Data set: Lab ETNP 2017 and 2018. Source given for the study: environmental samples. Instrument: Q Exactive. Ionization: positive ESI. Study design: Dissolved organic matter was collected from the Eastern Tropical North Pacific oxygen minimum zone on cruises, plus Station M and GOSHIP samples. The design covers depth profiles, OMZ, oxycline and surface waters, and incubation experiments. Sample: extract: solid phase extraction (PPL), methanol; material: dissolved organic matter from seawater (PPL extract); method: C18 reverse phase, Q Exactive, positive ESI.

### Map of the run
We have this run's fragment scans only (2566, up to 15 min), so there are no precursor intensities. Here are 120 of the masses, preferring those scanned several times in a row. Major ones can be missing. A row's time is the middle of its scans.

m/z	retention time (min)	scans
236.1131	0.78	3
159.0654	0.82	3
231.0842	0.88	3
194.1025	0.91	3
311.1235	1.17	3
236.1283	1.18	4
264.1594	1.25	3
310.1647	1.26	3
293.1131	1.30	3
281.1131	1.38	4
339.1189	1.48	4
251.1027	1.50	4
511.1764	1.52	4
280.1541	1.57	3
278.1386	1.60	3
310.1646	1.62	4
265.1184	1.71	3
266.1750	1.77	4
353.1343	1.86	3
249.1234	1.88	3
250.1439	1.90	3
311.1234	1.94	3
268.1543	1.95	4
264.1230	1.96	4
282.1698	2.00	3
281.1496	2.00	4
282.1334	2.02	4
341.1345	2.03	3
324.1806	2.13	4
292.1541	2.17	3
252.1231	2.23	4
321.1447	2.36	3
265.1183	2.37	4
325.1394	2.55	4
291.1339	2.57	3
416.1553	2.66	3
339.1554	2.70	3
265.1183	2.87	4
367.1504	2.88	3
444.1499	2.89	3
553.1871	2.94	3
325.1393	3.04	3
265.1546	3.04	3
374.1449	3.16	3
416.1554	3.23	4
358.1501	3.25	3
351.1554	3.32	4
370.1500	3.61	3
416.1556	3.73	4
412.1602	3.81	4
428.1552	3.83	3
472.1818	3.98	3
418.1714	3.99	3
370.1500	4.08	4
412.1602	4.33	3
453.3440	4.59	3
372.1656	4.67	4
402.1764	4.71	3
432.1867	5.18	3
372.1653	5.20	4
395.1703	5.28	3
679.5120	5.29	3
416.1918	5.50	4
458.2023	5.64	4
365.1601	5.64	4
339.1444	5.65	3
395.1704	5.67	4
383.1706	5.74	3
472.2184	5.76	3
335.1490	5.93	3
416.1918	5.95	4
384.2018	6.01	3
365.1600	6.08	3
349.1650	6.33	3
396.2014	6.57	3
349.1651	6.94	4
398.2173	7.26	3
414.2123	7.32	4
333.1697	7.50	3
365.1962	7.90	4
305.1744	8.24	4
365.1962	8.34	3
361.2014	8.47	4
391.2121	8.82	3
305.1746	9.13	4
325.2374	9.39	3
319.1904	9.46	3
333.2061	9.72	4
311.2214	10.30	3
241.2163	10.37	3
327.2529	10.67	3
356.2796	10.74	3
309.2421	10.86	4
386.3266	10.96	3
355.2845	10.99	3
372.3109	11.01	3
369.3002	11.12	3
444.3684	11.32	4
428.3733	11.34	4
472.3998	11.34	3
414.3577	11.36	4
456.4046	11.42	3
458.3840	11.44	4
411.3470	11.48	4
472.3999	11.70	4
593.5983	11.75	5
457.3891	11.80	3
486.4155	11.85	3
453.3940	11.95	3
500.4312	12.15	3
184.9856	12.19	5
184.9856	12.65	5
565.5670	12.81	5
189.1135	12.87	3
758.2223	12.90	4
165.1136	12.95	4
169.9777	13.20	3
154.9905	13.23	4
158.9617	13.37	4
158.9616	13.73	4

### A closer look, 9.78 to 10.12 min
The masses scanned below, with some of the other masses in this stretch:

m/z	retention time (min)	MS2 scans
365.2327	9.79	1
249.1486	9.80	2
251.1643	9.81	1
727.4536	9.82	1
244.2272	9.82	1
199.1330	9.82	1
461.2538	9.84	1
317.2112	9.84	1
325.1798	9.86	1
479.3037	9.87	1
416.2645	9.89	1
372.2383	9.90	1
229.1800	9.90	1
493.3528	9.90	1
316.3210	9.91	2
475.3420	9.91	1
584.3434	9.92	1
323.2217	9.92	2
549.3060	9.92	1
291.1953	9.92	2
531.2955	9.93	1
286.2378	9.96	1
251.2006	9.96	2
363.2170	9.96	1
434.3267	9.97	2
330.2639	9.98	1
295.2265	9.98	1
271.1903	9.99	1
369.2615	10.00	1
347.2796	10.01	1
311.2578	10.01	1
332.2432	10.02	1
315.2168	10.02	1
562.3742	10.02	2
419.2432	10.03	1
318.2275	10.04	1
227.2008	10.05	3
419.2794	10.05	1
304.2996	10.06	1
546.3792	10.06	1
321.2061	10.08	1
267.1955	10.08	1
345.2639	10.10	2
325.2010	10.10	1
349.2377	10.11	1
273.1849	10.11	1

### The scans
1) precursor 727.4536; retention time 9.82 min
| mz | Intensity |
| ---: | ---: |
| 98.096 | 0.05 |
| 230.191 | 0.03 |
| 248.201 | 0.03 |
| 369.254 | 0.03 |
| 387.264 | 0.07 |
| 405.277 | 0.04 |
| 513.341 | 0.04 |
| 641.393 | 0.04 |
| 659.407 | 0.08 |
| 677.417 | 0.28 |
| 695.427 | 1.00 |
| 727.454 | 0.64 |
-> Neutral losses: CH4O to 695.427. Tentative formulas, best first: C41H63N2O9+, score 0.15. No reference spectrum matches.

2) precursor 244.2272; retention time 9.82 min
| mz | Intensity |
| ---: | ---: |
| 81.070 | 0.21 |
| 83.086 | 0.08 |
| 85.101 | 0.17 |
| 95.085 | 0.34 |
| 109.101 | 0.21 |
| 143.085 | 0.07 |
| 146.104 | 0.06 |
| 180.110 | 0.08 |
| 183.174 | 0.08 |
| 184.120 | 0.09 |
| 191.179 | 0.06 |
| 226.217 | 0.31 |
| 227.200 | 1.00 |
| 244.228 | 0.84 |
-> [M+H]+ of C14H29NO2; a weak lead is N-lauroylethanolamine, CCCCCCCCCCCC(=O)NCCO or something close to it. Class: Organonitrogen compounds.
Peaks: m/z 81.070 C6H9+; m/z 83.086 C6H11+ loss of C8H19NO2; m/z 85.101 C6H13+ loss of C8H17NO2; m/z 95.085 C7H11+; m/z 109.101 C8H13+; m/z 183.174 C12H23O+ loss of C2H7NO; m/z 191.179 C14H23+ loss of 2 H2O + NH3; m/z 226.217 C14H28NO+ loss of H2O; m/z 227.200 C14H27O2+ loss of NH3; m/z 244.228 C14H30NO2+ precursor

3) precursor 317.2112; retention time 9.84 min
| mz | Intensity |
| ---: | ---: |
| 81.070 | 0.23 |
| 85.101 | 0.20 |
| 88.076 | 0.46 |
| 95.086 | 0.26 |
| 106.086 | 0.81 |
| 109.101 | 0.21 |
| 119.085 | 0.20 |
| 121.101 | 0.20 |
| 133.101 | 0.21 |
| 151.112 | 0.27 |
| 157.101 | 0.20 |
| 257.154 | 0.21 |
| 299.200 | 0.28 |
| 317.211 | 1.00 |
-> Likely formula C20H28O3 ([M+H]+, ion C20H29O3+).
Peaks: m/z 81.070 C6H9+; m/z 85.101 C6H13+; m/z 95.086 C7H11+; m/z 109.101 C8H13+; m/z 119.085 C9H11+ loss of C11H18O3; m/z 121.101 C9H13+ loss of C11H16O3; m/z 151.112 C10H15O+ loss of C10H14O2; m/z 157.101 C12H13+ loss of C8H16O3; m/z 257.154 C17H21O2+ loss of C3H8O; m/z 299.200 C20H27O2+ loss of H2O; m/z 317.211 C20H29O3+ precursor
Structure candidates for C20H28O3 [M+H]+, most likely first: CC(C)(O)c1ccc2c(c1)CCC1C(C)(C(=O)O)CCCC21C (45%); 12-hydroxy-kaura-9(11),16-dien-18-oic acid, C=C1CC23CCC4C(C)(C(=O)O)CCCC4(C)C2=CC(O)C1C3 (19%); CC1(C(=O)O)CCCC2(C)C3=CCC4CC3(C=C4CO)CCC12 (9%); CC(C)c1ccc2c(c1)C(O)CC1C(C)(C(=O)O)CCCC21C (9%); C=C1CC23CC1CC=C2C1(C)CCCC(C)(C(=O)O)C1CC3O (4%); other (14%)

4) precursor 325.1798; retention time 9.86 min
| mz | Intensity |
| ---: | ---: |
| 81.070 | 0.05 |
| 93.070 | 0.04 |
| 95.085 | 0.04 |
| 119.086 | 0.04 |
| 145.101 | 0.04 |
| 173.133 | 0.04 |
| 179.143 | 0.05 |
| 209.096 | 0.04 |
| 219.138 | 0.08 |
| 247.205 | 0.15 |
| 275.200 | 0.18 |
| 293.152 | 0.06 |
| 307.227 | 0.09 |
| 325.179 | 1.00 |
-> Tentative composition C21H25O3+. May be an in-source fragment.
Peaks: m/z 81.070 C6H9+; m/z 93.070 C7H9+; m/z 95.085 C7H11+; m/z 119.086 C9H11+; m/z 173.133 C13H17+ loss of C8H8O3; m/z 179.143 C12H19O+ loss of C9H6O2; m/z 209.096 C15H13O+ loss of C6H12O2; m/z 219.138 C14H19O2+ loss of C7H6O; m/z 325.179 C21H25O3+ precursor

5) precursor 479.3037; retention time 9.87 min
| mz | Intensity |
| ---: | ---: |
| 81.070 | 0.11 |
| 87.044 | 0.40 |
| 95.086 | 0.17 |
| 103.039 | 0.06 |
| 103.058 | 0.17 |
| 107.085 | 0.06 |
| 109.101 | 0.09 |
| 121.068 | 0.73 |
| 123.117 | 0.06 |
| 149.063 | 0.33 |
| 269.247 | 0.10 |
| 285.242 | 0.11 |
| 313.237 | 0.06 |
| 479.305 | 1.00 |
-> Tentative formulas, best first: C24H47O7S+, score 0.80. If right, neutral C24H46O7S, [M+H]+. Under C24H47O7S+: peaks explained: 313.237 C18H33O4+, 285.242 C17H33O3+, 269.247 C17H33O2+, 149.063 C6H13O2S+, 123.117 C9H15+, 121.068 C5H13OS+, 109.101 C8H13+, 107.085 C8H11+, 103.058 C5H11S+, 103.039 C4H7O3+, 95.086 C7H11+, 87.044 C4H7O2+, 81.070 C6H9+. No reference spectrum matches.

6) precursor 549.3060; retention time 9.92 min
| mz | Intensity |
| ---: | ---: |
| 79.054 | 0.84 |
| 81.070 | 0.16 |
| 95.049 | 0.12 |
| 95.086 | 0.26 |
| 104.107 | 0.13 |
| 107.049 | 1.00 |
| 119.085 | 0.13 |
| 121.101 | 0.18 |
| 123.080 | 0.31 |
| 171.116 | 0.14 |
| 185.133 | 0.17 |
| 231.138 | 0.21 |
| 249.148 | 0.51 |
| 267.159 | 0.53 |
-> The ion is C30H45O9+.
Peaks: m/z 79.054 C6H7+; m/z 81.070 C6H9+; m/z 95.049 C6H7O+; m/z 95.086 C7H11+; m/z 107.049 C7H7O+; m/z 119.085 C9H11+; m/z 121.101 C9H13+; m/z 123.080 C8H11O+; m/z 171.116 C13H15+; m/z 185.133 C14H17+; m/z 231.138 C15H19O2+; m/z 249.148 C15H21O3+; m/z 267.159 C15H23O4+

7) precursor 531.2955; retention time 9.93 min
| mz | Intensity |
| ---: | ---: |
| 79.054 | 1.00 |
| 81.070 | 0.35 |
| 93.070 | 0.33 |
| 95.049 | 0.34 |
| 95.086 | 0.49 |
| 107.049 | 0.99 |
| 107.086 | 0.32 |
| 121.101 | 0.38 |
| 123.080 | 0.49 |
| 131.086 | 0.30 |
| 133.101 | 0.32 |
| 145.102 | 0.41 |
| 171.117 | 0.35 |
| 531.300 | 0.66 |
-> Tentative formulas, best first: C30H43O8+, score 0.86. Under C30H43O8+: fragments: 171.117 C13H15+, 131.086 C10H11+, 123.080 C8H11O+, 121.101 C9H13+, 107.086 C8H11+, 107.049 C7H7O+, 95.086 C7H11+, 95.049 C6H7O+, 93.070 C7H9+, 81.070 C6H9+, 79.054 C6H7+. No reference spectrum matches.

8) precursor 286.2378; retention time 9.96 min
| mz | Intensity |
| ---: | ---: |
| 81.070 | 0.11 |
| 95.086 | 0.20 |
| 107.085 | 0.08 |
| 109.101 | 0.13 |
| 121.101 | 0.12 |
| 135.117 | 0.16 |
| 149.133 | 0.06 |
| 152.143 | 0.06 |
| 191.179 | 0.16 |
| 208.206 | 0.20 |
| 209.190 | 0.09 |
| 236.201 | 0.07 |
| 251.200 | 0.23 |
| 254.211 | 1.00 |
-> The ion is C16H32NO3+.
Peaks: m/z 81.070 C6H9+; m/z 95.086 C7H11+ loss of C9H21NO3; m/z 107.085 C8H11+; m/z 109.101 C8H13+ loss of C8H19NO3; m/z 121.101 C9H13+; m/z 135.117 C10H15+; m/z 149.133 C11H17+; m/z 152.143 C10H18N+ loss of C6H14O3; m/z 191.179 C14H23+; m/z 208.206 C14H26N+ loss of C2H6O3; m/z 209.190 C14H25O+ loss of C2H7NO2; m/z 236.201 C15H26NO+; m/z 251.200 C16H27O2+ loss of H2O + NH3; m/z 254.211 C15H28NO2+ loss of CH4O

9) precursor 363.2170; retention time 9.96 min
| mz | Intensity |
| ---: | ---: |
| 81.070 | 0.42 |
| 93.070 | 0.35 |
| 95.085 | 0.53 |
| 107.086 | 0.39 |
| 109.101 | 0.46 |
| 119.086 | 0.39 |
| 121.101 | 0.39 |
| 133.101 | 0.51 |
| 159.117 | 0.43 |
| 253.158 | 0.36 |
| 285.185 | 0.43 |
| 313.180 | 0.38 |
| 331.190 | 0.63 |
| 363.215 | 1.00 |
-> The ion is C21H31O5+.
Peaks: m/z 81.070 C6H9+; m/z 93.070 C7H9+; m/z 95.085 C7H11+; m/z 107.086 C8H11+; m/z 109.101 C8H13+; m/z 119.086 C9H11+; m/z 121.101 C9H13+; m/z 159.117 C12H15+; m/z 253.158 C18H21O+; m/z 285.185 C19H25O2+ loss of C2H6O3; m/z 313.180 C20H25O3+; m/z 331.190 C20H27O4+ loss of CH4O; m/z 363.215 C21H31O5+ precursor
Structure candidates for C21H30O5 [M+H]+, most likely first: COC1C=C(CCC2(C)C(C)CCC3(C)C(C(=O)O)=CCCC32)C(=O)O1 (8%); C=C1C2CCC3C4(C)C(CCC5(C)C(=O)OC(O)C54)C(O)C3(C2)C1OC (3%); other (89%)

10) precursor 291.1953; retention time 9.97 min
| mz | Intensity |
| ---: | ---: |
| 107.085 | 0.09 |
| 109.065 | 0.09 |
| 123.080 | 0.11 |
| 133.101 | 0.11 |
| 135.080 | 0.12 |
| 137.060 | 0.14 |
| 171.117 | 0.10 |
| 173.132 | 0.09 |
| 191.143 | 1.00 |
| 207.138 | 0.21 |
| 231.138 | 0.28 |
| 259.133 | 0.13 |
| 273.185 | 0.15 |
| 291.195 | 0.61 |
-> The ion is C18H27O3+.
Peaks: m/z 107.085 C8H11+ loss of C10H16O3; m/z 109.065 C7H9O+ loss of C11H18O2; m/z 123.080 C8H11O+ loss of C10H16O2; m/z 135.080 C9H11O+ loss of C9H16O2; m/z 137.060 C8H9O2+ loss of C10H18O; m/z 171.117 C13H15+ loss of C5H12O3; m/z 173.132 C13H17+ loss of C5H10O3; m/z 191.143 C13H19O+ loss of C5H8O2; m/z 207.138 C13H19O2+ loss of C5H8O; m/z 231.138 C15H19O2+ loss of C3H8O; m/z 273.185 C18H25O2+ loss of H2O; m/z 291.195 C18H27O3+ precursor

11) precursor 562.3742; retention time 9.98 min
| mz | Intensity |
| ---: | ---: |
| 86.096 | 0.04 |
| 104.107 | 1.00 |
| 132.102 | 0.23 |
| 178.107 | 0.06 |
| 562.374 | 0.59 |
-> [M+H]+ of C32H51NO7; a weak lead is LDGCC 22:6, CCC=CCC=CCC=CCC=CCC=CCC=CCCC(=O)OCC(O)COC(OCC[N+](C)(C)C)C(=O)[O-] or something close to it. Class: Glycerolipids.
Peaks: m/z 86.096 C5H12N+; m/z 104.107 C5H14NO+; m/z 132.102 C6H14NO2+; m/z 178.107 C7H16NO4+; m/z 562.374 C32H52NO7+ precursor

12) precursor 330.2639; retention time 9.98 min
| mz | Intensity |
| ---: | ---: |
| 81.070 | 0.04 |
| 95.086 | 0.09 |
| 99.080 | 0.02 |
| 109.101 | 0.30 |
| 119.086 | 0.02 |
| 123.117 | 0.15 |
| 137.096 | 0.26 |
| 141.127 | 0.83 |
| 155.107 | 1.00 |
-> Likely formula C18H32O4 ([M+NH4]+, ion C18H36NO4+). Class: Fatty Acyls.
Peaks: m/z 81.070 C6H9+; m/z 95.086 C7H11+; m/z 109.101 C8H13+; m/z 123.117 C9H15+; m/z 137.096 C9H13O+; m/z 141.127 C9H17O+ loss of C9H19NO3; m/z 155.107 C9H15O2+ loss of C9H21NO2

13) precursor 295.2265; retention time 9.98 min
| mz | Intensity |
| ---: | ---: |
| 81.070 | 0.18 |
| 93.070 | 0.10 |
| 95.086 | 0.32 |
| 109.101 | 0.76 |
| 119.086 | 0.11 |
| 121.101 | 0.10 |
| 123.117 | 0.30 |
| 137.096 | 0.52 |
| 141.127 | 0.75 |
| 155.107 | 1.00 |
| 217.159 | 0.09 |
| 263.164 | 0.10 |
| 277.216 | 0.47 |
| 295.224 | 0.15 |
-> Comes out with scan 12, and the two masses fit one molecule, C18H32O4, as [M+NH4]+ there and [M+H-H2O]+ here. So this ion is probably C18H31O3+.
Peaks: m/z 81.070 C6H9+; m/z 93.070 C7H9+; m/z 95.086 C7H11+; m/z 109.101 C8H13+ loss of C10H18O3; m/z 119.086 C9H11+ loss of C9H20O3; m/z 121.101 C9H13+ loss of C9H18O3; m/z 123.117 C9H15+ loss of C9H16O3; m/z 137.096 C9H13O+ loss of C9H18O2; m/z 141.127 C9H17O+ loss of C9H14O2; m/z 155.107 C9H15O2+ loss of C9H16O; m/z 217.159 C15H21O+; m/z 277.216 C18H29O2+ loss of H2O; m/z 295.224 C18H31O3+ precursor

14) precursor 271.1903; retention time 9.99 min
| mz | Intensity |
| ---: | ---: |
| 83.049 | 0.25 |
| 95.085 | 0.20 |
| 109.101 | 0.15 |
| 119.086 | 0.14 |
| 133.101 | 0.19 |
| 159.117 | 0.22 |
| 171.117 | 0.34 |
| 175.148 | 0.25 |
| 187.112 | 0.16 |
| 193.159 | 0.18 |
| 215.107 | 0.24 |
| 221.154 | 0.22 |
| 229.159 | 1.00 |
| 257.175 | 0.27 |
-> Likely formula C15H26O4 ([M+H]+, ion C15H27O4+).
Peaks: m/z 83.049 C5H7O+ loss of C10H20O3; m/z 95.085 C7H11+ loss of C8H16O4; m/z 109.101 C8H13+ loss of C7H14O4; m/z 119.086 C9H11+; m/z 159.117 C12H15+; m/z 171.117 C13H15+; m/z 175.148 C13H19+; m/z 187.112 C13H15O+; m/z 193.159 C13H21O+ loss of C2H6O3; m/z 221.154 C14H21O2+; m/z 257.175 C14H25O4+ loss of CH2

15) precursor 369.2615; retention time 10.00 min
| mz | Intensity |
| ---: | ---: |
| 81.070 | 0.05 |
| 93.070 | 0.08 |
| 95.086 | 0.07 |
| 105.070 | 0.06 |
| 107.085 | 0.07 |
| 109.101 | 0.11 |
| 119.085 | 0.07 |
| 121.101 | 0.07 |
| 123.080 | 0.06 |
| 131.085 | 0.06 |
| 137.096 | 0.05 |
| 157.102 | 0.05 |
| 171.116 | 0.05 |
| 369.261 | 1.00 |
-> Likely formula C19H38O5 ([M+Na]+, ion C19H38NaO5+). Class: Fatty Acyls. Another ion of the same compound would help confirm this.
Peaks: m/z 81.070 C6H9+; m/z 93.070 C7H9+; m/z 95.086 C7H11+; m/z 105.070 C8H9+; m/z 107.085 C8H11+; m/z 109.101 C8H13+; m/z 119.085 C9H11+; m/z 121.101 C9H13+; m/z 123.080 C8H11O+; m/z 131.085 C10H11+; m/z 137.096 C9H13O+; m/z 157.102 C12H13+; m/z 171.116 C13H15+; m/z 369.261 C19H38NaO5+ precursor

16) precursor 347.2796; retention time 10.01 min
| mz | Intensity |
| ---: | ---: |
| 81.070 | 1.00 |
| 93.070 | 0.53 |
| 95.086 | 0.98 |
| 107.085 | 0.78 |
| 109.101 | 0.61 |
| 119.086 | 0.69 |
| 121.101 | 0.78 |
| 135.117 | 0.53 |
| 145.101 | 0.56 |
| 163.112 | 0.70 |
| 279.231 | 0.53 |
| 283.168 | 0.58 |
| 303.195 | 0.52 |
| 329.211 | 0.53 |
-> Elutes with scan 15, and together they fit one molecule, C19H38O5, as [M+Na]+ there and [M+H]+ here. The ion is then C19H39O5+.
Peaks: m/z 81.070 C6H9+; m/z 93.070 C7H9+; m/z 95.086 C7H11+; m/z 107.085 C8H11+; m/z 109.101 C8H13+; m/z 119.086 C9H11+; m/z 121.101 C9H13+; m/z 135.117 C10H15+; m/z 163.112 C11H15O+; m/z 279.231 C18H31O2+

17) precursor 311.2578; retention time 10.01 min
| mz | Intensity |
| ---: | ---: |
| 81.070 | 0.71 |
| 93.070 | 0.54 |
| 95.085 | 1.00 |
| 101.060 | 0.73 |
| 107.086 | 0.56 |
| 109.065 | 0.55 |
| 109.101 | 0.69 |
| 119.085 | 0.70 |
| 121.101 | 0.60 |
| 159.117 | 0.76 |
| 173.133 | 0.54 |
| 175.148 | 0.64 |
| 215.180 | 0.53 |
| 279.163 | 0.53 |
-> Tentative composition C19H35O3+.
Peaks: m/z 81.070 C6H9+; m/z 93.070 C7H9+; m/z 95.085 C7H11+; m/z 101.060 C5H9O2+; m/z 107.086 C8H11+; m/z 109.065 C7H9O+; m/z 109.101 C8H13+; m/z 119.085 C9H11+; m/z 121.101 C9H13+ loss of C10H22O3; m/z 159.117 C12H15+; m/z 215.180 C16H23+
Structure candidates for C19H34O3 [M+H]+, most likely first: S-Methoprene, COC(C)(C)CCCC(C)CC=CC(C)=CC(=O)OC(C)C (20%); other (80%)

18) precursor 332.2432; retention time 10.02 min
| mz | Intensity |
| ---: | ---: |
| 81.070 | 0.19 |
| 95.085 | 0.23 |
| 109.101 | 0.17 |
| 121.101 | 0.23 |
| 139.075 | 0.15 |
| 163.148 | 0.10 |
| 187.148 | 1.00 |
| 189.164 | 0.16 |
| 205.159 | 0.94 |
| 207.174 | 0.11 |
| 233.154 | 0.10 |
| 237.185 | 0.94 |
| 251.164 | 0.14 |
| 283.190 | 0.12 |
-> The ion is C17H34NO5+.
Peaks: m/z 81.070 C6H9+; m/z 95.085 C7H11+; m/z 109.101 C8H13+; m/z 121.101 C9H13+; m/z 139.075 C8H11O2+; m/z 163.148 C12H19+; m/z 187.148 C14H19+; m/z 189.164 C14H21+; m/z 205.159 C14H21O+; m/z 207.174 C14H23O+; m/z 233.154 C15H21O2+; m/z 237.185 C15H25O2+; m/z 251.164 C15H23O3+; m/z 283.190 C16H27O4+

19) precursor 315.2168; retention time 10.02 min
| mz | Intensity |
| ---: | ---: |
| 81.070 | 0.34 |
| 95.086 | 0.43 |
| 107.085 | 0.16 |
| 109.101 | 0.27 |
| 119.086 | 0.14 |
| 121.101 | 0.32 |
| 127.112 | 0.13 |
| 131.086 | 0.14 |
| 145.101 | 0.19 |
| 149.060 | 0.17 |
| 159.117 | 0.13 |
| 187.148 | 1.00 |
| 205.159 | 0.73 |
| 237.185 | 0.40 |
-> Likely formula C17H30O5 ([M+H]+, ion C17H31O5+).
Peaks: m/z 81.070 C6H9+; m/z 95.086 C7H11+; m/z 107.085 C8H11+; m/z 109.101 C8H13+; m/z 119.086 C9H11+; m/z 121.101 C9H13+ loss of C8H18O5; m/z 127.112 C8H15O+ loss of C9H16O4; m/z 131.086 C10H11+; m/z 149.060 C9H9O2+; m/z 159.117 C12H15+; m/z 187.148 C14H19+; m/z 205.159 C14H21O+; m/z 237.185 C15H25O2+ loss of C2H6O3

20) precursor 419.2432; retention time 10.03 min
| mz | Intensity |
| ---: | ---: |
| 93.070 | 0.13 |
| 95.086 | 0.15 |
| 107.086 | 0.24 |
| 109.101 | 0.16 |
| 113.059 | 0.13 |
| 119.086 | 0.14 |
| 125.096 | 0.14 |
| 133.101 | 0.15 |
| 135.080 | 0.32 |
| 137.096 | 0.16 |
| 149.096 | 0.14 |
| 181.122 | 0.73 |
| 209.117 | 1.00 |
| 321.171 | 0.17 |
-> The ion is C24H35O6+.
Peaks: m/z 93.070 C7H9+; m/z 95.086 C7H11+; m/z 107.086 C8H11+; m/z 109.101 C8H13+; m/z 113.059 C6H9O2+; m/z 119.086 C9H11+; m/z 125.096 C8H13O+; m/z 135.080 C9H11O+; m/z 137.096 C9H13O+; m/z 149.096 C10H13O+; m/z 181.122 C11H17O2+; m/z 209.117 C12H17O3+; m/z 321.171 C18H25O5+ loss of C6H10O

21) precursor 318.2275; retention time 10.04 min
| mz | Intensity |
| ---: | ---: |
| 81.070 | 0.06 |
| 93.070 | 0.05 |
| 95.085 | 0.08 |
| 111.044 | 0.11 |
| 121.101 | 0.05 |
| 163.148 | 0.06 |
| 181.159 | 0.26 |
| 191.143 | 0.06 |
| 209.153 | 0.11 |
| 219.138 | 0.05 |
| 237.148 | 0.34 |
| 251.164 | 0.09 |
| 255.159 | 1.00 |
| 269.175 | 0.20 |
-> Likely formula C16H28O5 ([M+NH4]+, ion C16H32NO5+).
Peaks: m/z 81.070 C6H9+; m/z 93.070 C7H9+; m/z 95.085 C7H11+; m/z 111.044 C6H7O2+; m/z 121.101 C9H13+; m/z 163.148 C12H19+; m/z 181.159 C12H21O+ loss of C4H11NO4; m/z 191.143 C13H19O+; m/z 209.153 C13H21O2+; m/z 219.138 C14H19O2+; m/z 237.148 C14H21O3+; m/z 251.164 C15H23O3+; m/z 255.159 C14H23O4+; m/z 269.175 C15H25O4+

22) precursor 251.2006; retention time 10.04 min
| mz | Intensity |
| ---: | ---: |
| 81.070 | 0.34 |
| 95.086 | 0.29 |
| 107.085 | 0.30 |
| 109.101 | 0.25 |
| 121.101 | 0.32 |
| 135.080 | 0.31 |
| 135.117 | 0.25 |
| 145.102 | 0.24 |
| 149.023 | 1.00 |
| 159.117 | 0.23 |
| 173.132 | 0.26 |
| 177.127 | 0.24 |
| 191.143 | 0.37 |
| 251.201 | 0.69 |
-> The ion is C16H27O2+.
Peaks: m/z 81.070 C6H9+ loss of C10H18O2; m/z 95.086 C7H11+ loss of C9H16O2; m/z 107.085 C8H11+ loss of C8H16O2; m/z 109.101 C8H13+ loss of C8H14O2; m/z 121.101 C9H13+ loss of C7H14O2; m/z 135.080 C9H11O+ loss of C7H16O; m/z 135.117 C10H15+ loss of C6H12O2; m/z 173.132 C13H17+; m/z 177.127 C12H17O+ loss of C4H10O; m/z 191.143 C13H19O+ loss of C3H8O; m/z 251.201 C16H27O2+ precursor

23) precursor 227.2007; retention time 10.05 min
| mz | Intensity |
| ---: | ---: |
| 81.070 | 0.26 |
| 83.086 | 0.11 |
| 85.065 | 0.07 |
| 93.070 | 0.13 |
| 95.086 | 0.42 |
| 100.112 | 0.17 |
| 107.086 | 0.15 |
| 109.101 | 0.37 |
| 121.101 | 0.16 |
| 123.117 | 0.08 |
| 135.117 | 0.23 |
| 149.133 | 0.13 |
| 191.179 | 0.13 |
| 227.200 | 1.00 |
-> Likely formula C14H26O2 ([M+H]+, ion C14H27O2+).
Peaks: m/z 81.070 C6H9+ loss of C8H18O2; m/z 83.086 C6H11+ loss of C8H16O2; m/z 85.065 C5H9O+ loss of C9H18O; m/z 93.070 C7H9+; m/z 95.086 C7H11+ loss of C7H16O2; m/z 107.086 C8H11+; m/z 109.101 C8H13+ loss of C6H14O2; m/z 121.101 C9H13+; m/z 123.117 C9H15+ loss of C5H12O2; m/z 149.133 C11H17+; m/z 191.179 C14H23+ loss of 2 H2O; m/z 227.200 C14H27O2+ precursor

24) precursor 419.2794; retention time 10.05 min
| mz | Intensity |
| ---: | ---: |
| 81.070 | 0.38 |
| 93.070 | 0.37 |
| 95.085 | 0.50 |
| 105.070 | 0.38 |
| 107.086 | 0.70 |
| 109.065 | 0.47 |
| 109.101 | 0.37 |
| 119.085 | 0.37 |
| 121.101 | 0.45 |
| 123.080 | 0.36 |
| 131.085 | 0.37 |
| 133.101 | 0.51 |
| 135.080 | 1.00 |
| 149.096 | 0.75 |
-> Likely formula C25H38O5 ([M+H]+, ion C25H39O5+).
Peaks: m/z 81.070 C6H9+; m/z 93.070 C7H9+; m/z 95.085 C7H11+; m/z 105.070 C8H9+; m/z 107.086 C8H11+; m/z 109.065 C7H9O+; m/z 109.101 C8H13+; m/z 119.085 C9H11+; m/z 121.101 C9H13+; m/z 123.080 C8H11O+; m/z 131.085 C10H11+; m/z 135.080 C9H11O+; m/z 149.096 C10H13O+

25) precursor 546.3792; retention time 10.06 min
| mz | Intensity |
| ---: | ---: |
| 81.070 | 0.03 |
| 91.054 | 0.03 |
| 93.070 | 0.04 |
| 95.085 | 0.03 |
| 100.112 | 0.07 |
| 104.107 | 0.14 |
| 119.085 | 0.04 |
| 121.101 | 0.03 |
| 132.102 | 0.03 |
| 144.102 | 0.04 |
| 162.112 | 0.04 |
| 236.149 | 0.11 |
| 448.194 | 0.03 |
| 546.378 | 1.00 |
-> Lipid: LDGTS 22:6 (C32H51NO6, [M+H]+).
Peaks: m/z 81.070 C6H9+; m/z 91.054 C7H7+; m/z 93.070 C7H9+; m/z 95.085 C7H11+; m/z 100.112 C6H14N+; m/z 119.085 C9H11+; m/z 121.101 C9H13+; m/z 132.102 C6H14NO2+; m/z 144.102 C7H14NO2+; m/z 162.112 C7H16NO3+; m/z 236.149 C10H22NO5+; m/z 546.378 C32H52NO6+ precursor

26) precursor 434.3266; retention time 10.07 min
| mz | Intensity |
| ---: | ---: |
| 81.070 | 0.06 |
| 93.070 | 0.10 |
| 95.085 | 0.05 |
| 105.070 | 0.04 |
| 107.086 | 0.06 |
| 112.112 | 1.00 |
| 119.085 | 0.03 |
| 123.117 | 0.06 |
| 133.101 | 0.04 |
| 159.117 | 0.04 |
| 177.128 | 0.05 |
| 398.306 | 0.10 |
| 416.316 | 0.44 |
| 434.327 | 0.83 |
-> The ion is C26H44NO4+. Class: Steroids and steroid derivatives.
Peaks: m/z 81.070 C6H9+; m/z 93.070 C7H9+; m/z 95.085 C7H11+; m/z 107.086 C8H11+; m/z 112.112 C7H14N+; m/z 123.117 C9H15+; m/z 177.128 C12H17O+; m/z 398.306 C26H40NO2+ loss of 2 H2O; m/z 416.316 C26H42NO3+ loss of H2O; m/z 434.327 C26H44NO4+ precursor

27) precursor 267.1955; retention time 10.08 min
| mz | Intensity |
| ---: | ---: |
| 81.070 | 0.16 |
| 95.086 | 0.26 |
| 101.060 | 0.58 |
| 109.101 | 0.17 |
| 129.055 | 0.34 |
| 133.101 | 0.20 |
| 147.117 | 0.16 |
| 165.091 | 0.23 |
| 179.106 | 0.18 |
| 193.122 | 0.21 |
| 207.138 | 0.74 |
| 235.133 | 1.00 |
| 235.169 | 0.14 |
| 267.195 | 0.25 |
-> The ion is C16H27O3+.
Peaks: m/z 81.070 C6H9+ loss of C10H18O3; m/z 95.086 C7H11+ loss of C9H16O3; m/z 101.060 C5H9O2+ loss of C11H18O; m/z 109.101 C8H13+ loss of C8H14O3; m/z 129.055 C6H9O3+ loss of C10H18; m/z 147.117 C11H15+ loss of C5H12O3; m/z 165.091 C10H13O2+ loss of C6H14O; m/z 179.106 C11H15O2+ loss of C5H12O; m/z 193.122 C12H17O2+ loss of C4H10O; m/z 207.138 C13H19O2+ loss of C3H8O; m/z 235.169 C15H23O2+ loss of CH4O; m/z 267.195 C16H27O3+ precursor

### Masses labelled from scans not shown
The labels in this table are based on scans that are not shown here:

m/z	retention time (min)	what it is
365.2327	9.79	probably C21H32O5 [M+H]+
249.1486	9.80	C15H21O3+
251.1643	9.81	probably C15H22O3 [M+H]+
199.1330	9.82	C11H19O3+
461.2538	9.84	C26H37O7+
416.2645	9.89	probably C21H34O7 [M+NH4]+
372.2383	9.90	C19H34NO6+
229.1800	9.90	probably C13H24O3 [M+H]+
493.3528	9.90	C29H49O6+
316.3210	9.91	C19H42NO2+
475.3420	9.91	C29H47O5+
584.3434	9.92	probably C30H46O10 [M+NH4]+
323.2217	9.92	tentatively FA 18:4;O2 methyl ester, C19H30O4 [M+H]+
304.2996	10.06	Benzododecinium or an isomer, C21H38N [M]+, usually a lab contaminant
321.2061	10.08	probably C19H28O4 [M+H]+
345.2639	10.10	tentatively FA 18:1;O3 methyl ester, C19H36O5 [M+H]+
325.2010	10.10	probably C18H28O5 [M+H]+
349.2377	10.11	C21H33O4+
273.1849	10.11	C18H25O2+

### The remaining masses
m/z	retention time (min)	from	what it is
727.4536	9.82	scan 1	unknown
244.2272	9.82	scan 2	tentatively N-lauroylethanolamine or an isomer, C14H29NO2 [M+H]+
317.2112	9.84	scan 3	probably C20H28O3 [M+H]+
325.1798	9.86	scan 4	tentatively C21H25O3+
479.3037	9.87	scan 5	unknown
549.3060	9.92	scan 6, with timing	probably [M+H-H2O]+ of the molecule that gives 584.3434 (C30H46O10)
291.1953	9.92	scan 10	C18H27O3+
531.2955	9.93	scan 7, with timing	probably [M+H-2H2O]+ of the molecule that gives 584.3434 (C30H46O10)
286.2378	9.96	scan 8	C16H32NO3+
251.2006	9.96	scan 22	C16H27O2+
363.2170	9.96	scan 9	C21H31O5+
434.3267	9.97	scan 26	C26H44NO4+
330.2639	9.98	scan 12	probably C18H32O4 [M+NH4]+
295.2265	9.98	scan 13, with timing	probably [M+H-H2O]+ of the molecule that gives 330.2639 (C18H32O4)
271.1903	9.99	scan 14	probably C15H26O4 [M+H]+
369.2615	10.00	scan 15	probably C19H38O5 [M+Na]+
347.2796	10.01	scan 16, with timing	probably [M+H]+ of the molecule that gives 369.2615 (C19H38O5)
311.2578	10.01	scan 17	tentatively C19H35O3+
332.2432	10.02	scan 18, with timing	probably [M+NH4]+ of the molecule that gives 315.2168 (C17H30O5)
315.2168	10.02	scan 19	probably C17H30O5 [M+H]+
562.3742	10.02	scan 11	tentatively LDGCC 22:6 or an isomer, C32H51NO7 [M+H]+
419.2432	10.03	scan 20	C24H35O6+
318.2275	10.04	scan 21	probably C16H28O5 [M+NH4]+
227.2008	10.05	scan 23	probably C14H26O2 [M+H]+
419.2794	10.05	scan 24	probably C25H38O5 [M+H]+
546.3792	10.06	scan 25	LDGTS 22:6, C32H51NO6 [M+H]+
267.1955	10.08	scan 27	C16H27O3+

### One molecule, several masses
- At 9.92 min, 3 masses probably come from one molecule, C30H46O10: 584.3434 [M+NH4]+, 549.3060 [M+H-H2O]+ and 531.2955 [M+H-2H2O]+.
- At 9.98 min, 2 masses probably come from one molecule, C18H32O4: 330.2639 [M+NH4]+ and 295.2265 [M+H-H2O]+.
- At 10.00 min, 2 masses probably come from one molecule, C19H38O5: 369.2615 [M+Na]+ and 347.2796 [M+H]+.
- At 10.02 min, 2 masses probably come from one molecule, C17H30O5: 315.2168 [M+H]+ and 332.2432 [M+NH4]+.